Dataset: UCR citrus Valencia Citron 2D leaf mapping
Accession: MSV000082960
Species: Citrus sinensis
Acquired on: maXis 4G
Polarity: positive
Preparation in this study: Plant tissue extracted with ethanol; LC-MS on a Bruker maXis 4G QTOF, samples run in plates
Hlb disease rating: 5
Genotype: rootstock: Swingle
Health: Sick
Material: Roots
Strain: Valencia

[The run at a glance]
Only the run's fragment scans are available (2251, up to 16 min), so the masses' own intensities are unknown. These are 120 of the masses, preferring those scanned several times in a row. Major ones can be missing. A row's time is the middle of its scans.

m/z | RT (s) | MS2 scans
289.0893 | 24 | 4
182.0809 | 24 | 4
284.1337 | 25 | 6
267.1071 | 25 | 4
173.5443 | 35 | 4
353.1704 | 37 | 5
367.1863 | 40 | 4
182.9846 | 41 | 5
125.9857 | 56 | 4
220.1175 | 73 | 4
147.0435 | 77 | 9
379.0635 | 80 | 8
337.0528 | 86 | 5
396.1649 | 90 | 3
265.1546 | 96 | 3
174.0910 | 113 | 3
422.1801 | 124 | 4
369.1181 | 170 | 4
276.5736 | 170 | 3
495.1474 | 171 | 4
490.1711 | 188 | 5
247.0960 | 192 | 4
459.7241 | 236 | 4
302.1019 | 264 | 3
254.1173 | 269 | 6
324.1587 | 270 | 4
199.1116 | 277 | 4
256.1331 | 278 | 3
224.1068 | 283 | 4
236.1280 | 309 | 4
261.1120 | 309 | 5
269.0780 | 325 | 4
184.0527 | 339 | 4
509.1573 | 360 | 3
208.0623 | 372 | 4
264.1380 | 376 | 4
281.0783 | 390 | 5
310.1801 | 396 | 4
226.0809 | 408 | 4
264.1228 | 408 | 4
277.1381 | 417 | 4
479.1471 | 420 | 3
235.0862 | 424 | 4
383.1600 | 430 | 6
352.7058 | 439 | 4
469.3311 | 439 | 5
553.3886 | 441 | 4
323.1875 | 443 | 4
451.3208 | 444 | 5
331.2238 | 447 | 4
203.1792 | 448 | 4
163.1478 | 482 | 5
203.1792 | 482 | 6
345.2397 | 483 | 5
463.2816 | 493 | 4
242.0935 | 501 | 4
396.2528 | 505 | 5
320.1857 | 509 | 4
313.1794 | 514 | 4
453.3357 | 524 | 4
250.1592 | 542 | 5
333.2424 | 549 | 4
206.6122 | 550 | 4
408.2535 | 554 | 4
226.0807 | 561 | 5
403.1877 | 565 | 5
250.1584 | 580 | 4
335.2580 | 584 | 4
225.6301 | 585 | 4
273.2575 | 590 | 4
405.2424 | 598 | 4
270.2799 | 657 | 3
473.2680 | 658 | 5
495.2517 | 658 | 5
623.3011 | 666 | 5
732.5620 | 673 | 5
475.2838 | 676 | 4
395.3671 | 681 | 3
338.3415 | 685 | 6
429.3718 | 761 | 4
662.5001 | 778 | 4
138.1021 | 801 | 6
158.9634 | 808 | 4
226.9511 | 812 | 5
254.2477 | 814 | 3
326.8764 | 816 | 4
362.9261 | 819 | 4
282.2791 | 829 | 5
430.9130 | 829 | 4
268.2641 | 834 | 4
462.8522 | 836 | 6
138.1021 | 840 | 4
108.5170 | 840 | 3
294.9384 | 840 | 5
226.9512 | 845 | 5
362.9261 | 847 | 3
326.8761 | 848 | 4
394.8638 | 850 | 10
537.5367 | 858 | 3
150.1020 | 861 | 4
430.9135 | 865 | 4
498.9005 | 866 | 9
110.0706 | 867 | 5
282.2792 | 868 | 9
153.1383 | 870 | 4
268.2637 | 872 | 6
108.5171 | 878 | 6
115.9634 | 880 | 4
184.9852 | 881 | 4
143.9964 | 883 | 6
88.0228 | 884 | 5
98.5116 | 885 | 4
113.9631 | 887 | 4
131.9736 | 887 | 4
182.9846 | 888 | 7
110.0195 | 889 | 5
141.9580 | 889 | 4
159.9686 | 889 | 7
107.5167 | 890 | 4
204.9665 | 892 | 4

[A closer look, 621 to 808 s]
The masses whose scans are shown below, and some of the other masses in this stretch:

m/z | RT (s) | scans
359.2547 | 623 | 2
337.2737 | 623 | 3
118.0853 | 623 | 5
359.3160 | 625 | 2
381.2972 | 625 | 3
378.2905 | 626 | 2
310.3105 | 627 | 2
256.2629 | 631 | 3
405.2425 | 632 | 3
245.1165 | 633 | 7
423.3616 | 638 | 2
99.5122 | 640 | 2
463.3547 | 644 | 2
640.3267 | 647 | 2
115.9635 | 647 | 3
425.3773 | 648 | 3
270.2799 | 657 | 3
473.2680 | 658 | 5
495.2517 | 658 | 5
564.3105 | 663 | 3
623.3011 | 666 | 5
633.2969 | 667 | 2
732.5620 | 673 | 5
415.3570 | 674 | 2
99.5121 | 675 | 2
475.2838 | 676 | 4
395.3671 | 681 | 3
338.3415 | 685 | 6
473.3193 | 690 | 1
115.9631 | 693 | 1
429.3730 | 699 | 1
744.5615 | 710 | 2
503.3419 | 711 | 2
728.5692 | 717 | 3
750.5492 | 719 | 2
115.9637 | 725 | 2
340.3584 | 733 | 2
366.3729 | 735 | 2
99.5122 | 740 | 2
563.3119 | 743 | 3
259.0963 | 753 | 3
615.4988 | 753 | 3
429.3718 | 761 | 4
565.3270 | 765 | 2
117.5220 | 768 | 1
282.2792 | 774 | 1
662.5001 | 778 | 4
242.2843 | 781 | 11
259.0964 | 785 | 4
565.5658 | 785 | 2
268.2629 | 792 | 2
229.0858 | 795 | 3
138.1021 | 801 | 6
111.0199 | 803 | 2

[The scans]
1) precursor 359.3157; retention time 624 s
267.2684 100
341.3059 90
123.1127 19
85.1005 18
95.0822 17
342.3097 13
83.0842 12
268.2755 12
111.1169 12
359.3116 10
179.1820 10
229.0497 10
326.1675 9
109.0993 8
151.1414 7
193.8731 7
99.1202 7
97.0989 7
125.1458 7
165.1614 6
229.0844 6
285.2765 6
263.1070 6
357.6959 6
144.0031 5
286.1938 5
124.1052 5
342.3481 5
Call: Tentatively the lipid MG 18:0 (C21H42O4, [M+H]+).
Assigned peaks:
- m/z 83.0842 C6H11+
- m/z 85.1005 C6H13+
- m/z 109.0993 C8H13+
- m/z 111.1169 C8H15+
- m/z 267.2684 C18H35O+
- m/z 285.2765 C18H37O2+
- m/z 341.3059 C21H41O3+
- m/z 359.3116 C21H43O4+ precursor

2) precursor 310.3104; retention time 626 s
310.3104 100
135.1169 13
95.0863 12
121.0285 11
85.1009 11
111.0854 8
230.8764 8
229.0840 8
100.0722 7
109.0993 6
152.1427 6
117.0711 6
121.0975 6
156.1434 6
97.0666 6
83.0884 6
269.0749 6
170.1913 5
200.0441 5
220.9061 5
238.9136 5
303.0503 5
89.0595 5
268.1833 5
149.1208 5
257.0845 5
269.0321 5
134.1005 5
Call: Ion formula probably C20H40NO+.

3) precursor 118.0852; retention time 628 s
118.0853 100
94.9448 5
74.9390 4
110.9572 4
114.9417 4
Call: Ion formula probably C5H12NO2+. This scan alone may not settle the call.

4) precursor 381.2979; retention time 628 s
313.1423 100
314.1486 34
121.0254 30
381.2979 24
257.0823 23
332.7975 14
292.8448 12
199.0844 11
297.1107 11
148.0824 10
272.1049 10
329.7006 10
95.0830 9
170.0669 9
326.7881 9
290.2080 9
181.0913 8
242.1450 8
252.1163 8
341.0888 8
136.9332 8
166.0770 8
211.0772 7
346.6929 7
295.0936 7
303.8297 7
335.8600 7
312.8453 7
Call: Appears at about the same time as scan 1, and together they fit one molecule, C21H42O4, as [M+H]+ there and [M+Na]+ here. The ion is then C21H42NaO4+.

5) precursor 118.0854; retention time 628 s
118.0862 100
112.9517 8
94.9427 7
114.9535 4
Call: Ion formula probably C5H12NO2+. This scan alone may not settle the call.

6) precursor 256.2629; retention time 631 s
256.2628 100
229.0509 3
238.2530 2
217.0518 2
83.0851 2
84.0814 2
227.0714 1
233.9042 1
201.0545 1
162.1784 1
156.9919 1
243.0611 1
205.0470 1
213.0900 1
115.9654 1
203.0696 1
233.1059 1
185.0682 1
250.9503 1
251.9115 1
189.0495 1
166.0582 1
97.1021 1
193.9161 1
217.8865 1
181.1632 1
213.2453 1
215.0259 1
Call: Ion formula probably C16H34NO+.

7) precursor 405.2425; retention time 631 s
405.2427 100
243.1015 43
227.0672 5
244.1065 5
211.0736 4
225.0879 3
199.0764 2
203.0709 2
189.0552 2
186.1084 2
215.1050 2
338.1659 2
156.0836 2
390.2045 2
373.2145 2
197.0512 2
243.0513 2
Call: Formula candidates: C27H33O3+, score 0.78. Assuming C27H33O3+: assigned product ions: 373.2145 C26H29O2+, 243.1015 C15H15O3+, 227.0672 C14H11O3+, 225.0879 C15H13O2+, 215.1050 C14H15O2+, 211.0736 C14H11O2+, 203.0709 C12H11O3+, 189.0552 C11H9O3+. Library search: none.

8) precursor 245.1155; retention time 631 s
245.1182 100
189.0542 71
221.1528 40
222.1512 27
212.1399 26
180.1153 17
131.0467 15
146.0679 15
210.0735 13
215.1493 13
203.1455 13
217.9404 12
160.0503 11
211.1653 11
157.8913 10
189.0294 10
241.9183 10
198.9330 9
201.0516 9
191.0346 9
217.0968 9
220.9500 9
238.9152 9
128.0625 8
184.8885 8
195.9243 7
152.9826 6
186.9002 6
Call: Tentatively Osthole, COc1ccc2ccc(=O)oc2c1CC=C(C)C (C15H16O3, [M+H]+). Much of the strong signal is not assigned to this ion.

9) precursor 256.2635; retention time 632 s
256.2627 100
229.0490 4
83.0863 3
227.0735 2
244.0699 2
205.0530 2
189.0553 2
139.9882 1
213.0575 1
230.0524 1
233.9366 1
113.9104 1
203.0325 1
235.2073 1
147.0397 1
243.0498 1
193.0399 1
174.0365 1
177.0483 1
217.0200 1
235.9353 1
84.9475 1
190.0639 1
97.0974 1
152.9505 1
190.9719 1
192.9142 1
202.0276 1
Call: Ion formula probably C16H34NO+.

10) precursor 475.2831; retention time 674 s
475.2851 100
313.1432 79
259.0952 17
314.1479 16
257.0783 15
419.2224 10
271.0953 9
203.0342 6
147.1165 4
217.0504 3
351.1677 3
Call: Formula candidates: C31H39O4+, score 0.60; C23H43N2O6S+, score 0.15. Assuming C31H39O4+: fragment formulas: 419.2224 C27H31O4+, 313.1432 C19H21O4+, 271.0953 C16H15O4+, 259.0952 C15H15O4+, 257.0783 C15H13O4+, 217.0504 C12H9O4+, 203.0342 C11H7O4+, 147.1165 C11H15+. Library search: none.

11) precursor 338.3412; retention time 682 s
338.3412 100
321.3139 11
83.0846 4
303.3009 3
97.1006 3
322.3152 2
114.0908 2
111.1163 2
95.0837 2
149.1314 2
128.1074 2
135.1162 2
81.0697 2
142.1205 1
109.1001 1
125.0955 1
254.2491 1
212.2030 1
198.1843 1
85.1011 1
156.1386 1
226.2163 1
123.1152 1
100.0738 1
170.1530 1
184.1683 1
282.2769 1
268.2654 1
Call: [M+H]+ of FA 22:1 amide, C22H43NO; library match, given at the level the spectrum supports.
Assigned peaks:
- m/z 81.0697 C6H9+
- m/z 83.0846 C6H11+
- m/z 85.1011 C6H13+
- m/z 95.0837 C7H11+
- m/z 97.1006 C7H13+
- m/z 100.0738 C5H10NO+
- m/z 109.1001 C8H13+
- m/z 111.1163 C8H15+
- m/z 114.0908 C6H12NO+
- m/z 123.1152 C9H15+
- m/z 125.0955 C8H13O+
- m/z 128.1074 C7H14NO+
- m/z 135.1162 C10H15+
- m/z 142.1205 C8H16NO+
- m/z 149.1314 C11H17+
- m/z 156.1386 C9H18NO+
- m/z 170.1530 C10H20NO+
- m/z 184.1683 C11H22NO+
- m/z 198.1843 C12H24NO+
- m/z 226.2163 C14H28NO+
- m/z 282.2769 C18H36NO+
- m/z 321.3139 C22H41O+
- m/z 338.3412 C22H44NO+ precursor

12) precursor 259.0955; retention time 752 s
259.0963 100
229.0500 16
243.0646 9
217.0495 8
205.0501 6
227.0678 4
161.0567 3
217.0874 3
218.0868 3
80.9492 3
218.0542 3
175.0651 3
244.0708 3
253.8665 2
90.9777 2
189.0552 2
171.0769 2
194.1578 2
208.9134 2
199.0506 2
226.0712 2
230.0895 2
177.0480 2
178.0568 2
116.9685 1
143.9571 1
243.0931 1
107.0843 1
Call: Composition C15H15O4+; not identified further.
Assigned peaks:
- m/z 107.0843 C8H11+
- m/z 189.0552 C11H9O3+
- m/z 205.0501 C11H9O4+
- m/z 217.0495 C12H9O4+
- m/z 227.0678 C14H11O3+
- m/z 229.0500 C13H9O4+
- m/z 243.0646 C14H11O4+
- m/z 259.0963 C15H15O4+ precursor
Ranked candidates for C15H14O4 [M+H]+:
- Xanthoxyletin, COc1c2c(cc3oc(=O)ccc13)OC(C)(C)C=C2: 0.09
- Alloxanthoxyletin, COc1cc2oc(=O)ccc2c2c1C=CC(C)(C)O2: 0.04
- Luvangetin, COc1c2c(cc3ccc(=O)oc13)C=CC(C)(C)O2: 0.03
- other: 0.84

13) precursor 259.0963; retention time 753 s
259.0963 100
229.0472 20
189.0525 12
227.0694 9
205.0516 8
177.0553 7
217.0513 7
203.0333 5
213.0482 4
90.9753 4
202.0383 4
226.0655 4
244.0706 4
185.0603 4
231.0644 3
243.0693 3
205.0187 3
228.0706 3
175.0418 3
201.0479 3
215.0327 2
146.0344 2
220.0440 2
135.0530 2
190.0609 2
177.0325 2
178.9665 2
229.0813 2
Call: Composition C15H15O4+; not identified further.
Assigned peaks:
- m/z 177.0553 C10H9O3+
- m/z 185.0603 C12H9O2+
- m/z 189.0525 C11H9O3+
- m/z 203.0333 C11H7O4+
- m/z 215.0327 C12H7O4+
- m/z 227.0694 C14H11O3+
- m/z 229.0472 C13H9O4+
- m/z 231.0644 C13H11O4+
- m/z 259.0963 C15H15O4+ precursor
Ranked candidates for C15H14O4 [M+H]+:
- Xanthoxyletin, COc1c2c(cc3oc(=O)ccc13)OC(C)(C)C=C2: 0.07
- Alloxanthoxyletin, COc1cc2oc(=O)ccc2c2c1C=CC(C)(C)O2: 0.06
- other: 0.87

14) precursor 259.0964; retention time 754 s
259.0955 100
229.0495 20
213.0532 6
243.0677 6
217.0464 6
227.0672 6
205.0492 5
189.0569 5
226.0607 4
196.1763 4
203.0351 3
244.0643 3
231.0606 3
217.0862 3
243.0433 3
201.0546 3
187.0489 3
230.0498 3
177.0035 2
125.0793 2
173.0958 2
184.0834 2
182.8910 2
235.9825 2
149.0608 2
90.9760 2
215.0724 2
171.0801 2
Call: Composition C15H15O4+; not identified further.
Assigned peaks:
- m/z 171.0801 C12H11O+
- m/z 173.0958 C12H13O+
- m/z 201.0546 C12H9O3+
- m/z 205.0492 C11H9O4+
- m/z 213.0532 C13H9O3+
- m/z 217.0862 C13H13O3+
- m/z 227.0672 C14H11O3+
- m/z 229.0495 C13H9O4+
- m/z 259.0955 C15H15O4+ precursor

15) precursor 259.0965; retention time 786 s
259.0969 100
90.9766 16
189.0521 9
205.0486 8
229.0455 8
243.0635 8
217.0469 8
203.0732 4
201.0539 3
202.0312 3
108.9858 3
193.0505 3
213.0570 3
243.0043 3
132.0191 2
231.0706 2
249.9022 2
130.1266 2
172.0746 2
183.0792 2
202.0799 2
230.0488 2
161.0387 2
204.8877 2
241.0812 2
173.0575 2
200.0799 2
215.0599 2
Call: Composition C15H15O4+; not identified further.

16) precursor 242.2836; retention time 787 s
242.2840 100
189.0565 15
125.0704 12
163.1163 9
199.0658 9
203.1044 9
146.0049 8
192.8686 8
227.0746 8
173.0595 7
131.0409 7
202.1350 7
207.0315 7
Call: Ion formula probably C16H36N+. This scan alone may not settle the call.

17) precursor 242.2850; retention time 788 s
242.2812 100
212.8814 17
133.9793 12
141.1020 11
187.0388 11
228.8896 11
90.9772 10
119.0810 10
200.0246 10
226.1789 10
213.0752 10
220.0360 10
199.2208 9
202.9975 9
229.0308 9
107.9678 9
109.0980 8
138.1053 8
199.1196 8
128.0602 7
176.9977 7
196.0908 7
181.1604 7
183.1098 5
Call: Composition C16H36N+; not identified further. This scan alone may not settle the call.

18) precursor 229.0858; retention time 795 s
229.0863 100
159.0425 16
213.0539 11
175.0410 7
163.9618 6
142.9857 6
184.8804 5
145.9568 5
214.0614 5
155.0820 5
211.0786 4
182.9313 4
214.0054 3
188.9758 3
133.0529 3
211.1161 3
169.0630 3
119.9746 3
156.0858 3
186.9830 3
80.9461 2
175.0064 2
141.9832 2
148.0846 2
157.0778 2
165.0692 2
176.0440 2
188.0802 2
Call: Composition C14H13O3+; not identified further.

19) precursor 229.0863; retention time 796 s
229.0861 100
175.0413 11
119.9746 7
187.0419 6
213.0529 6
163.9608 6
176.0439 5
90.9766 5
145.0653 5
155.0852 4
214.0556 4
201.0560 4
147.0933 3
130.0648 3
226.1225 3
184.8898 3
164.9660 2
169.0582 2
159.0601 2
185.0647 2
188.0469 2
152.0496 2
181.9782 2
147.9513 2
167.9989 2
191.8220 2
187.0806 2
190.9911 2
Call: Ion formula probably C14H13O3+.

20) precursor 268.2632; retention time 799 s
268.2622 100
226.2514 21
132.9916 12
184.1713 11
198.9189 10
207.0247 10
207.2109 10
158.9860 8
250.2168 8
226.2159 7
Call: Ion formula probably C17H34NO+. This scan alone may not settle the call.

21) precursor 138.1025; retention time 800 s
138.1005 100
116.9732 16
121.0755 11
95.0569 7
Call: Likely formula C7H11N3 ([M+H]+, ion C7H12N3+).

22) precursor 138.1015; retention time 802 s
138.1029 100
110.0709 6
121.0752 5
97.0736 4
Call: Composition C7H12N3+; not identified further.
Assigned peaks:
- m/z 110.0709 C5H8N3+
- m/z 121.0752 C7H9N2+
- m/z 138.1029 C7H12N3+ precursor

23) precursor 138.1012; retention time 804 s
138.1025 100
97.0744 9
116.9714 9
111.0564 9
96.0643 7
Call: Ion formula probably C7H12N3+. This scan alone may not settle the call.

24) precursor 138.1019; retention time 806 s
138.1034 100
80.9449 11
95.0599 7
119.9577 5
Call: Ion formula probably C7H12N3+. This scan alone may not settle the call.

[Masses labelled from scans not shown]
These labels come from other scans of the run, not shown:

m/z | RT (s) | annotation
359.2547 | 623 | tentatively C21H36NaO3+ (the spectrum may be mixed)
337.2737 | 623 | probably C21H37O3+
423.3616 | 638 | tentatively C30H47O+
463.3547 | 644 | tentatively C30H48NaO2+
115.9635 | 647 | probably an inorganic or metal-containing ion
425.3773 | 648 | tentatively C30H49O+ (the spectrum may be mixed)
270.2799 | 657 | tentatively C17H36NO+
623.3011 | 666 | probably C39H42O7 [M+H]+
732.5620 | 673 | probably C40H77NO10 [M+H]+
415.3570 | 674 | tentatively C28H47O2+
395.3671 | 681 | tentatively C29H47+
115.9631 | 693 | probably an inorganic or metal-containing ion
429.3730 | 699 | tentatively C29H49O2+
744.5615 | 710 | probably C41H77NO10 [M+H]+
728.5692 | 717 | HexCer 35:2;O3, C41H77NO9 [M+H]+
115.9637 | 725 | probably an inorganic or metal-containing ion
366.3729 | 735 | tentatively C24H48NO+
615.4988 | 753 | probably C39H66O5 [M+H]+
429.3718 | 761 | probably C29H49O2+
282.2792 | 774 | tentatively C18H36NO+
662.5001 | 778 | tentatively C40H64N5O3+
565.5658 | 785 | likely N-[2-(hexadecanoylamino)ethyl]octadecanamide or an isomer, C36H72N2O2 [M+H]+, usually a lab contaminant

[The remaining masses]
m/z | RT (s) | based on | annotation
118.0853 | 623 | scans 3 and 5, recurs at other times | tentatively C5H12NO2+ (perhaps background, or a peak's tail)
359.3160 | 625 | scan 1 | tentatively MG 18:0, C21H42O4 [M+H]+
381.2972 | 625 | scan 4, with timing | probably [M+Na]+ of the molecule that gives 359.3160 (tentatively MG 18:0)
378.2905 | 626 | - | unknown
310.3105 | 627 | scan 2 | tentatively C20H40NO+
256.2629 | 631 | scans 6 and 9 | tentatively C16H34NO+
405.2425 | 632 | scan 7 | unknown
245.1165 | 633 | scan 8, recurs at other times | tentatively Osthole, C15H16O3 [M+H]+ (the spectrum may be mixed) (perhaps background, or a peak's tail)
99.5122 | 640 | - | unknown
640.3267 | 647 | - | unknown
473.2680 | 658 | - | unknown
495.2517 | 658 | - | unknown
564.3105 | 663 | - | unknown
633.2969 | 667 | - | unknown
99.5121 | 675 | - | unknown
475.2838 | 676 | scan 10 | unknown
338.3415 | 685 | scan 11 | putatively FA 22:1 amide, C22H43NO [M+H]+, usually a lab contaminant
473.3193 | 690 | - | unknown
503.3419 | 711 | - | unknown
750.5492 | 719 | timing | probably [M+Na]+ of the molecule that gives 728.5692 (HexCer 35:2;O3)
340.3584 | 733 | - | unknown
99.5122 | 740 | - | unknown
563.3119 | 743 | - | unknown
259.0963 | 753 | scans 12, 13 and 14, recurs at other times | C15H15O4+ (perhaps background, or a peak's tail)
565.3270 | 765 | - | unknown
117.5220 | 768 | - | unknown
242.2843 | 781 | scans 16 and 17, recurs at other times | tentatively C16H36N+ (perhaps background, or a peak's tail)
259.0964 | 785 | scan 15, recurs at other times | probably C15H15O4+ (perhaps background, or a peak's tail)
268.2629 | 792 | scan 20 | tentatively C17H34NO+
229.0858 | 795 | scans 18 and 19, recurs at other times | probably C14H13O3+ (perhaps background, or a peak's tail)
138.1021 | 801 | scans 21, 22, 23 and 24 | probably C7H11N3 [M+H]+
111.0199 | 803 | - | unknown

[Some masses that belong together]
- At 625 s, 2 masses probably come from one molecule, tentatively MG 18:0 (C21H42O4): 359.3160 [M+H]+ and 381.2972 [M+Na]+.
- At 717 s, 2 masses probably come from one molecule, HexCer 35:2;O3 (C41H77NO9): 728.5692 [M+H]+ and 750.5492 [M+Na]+.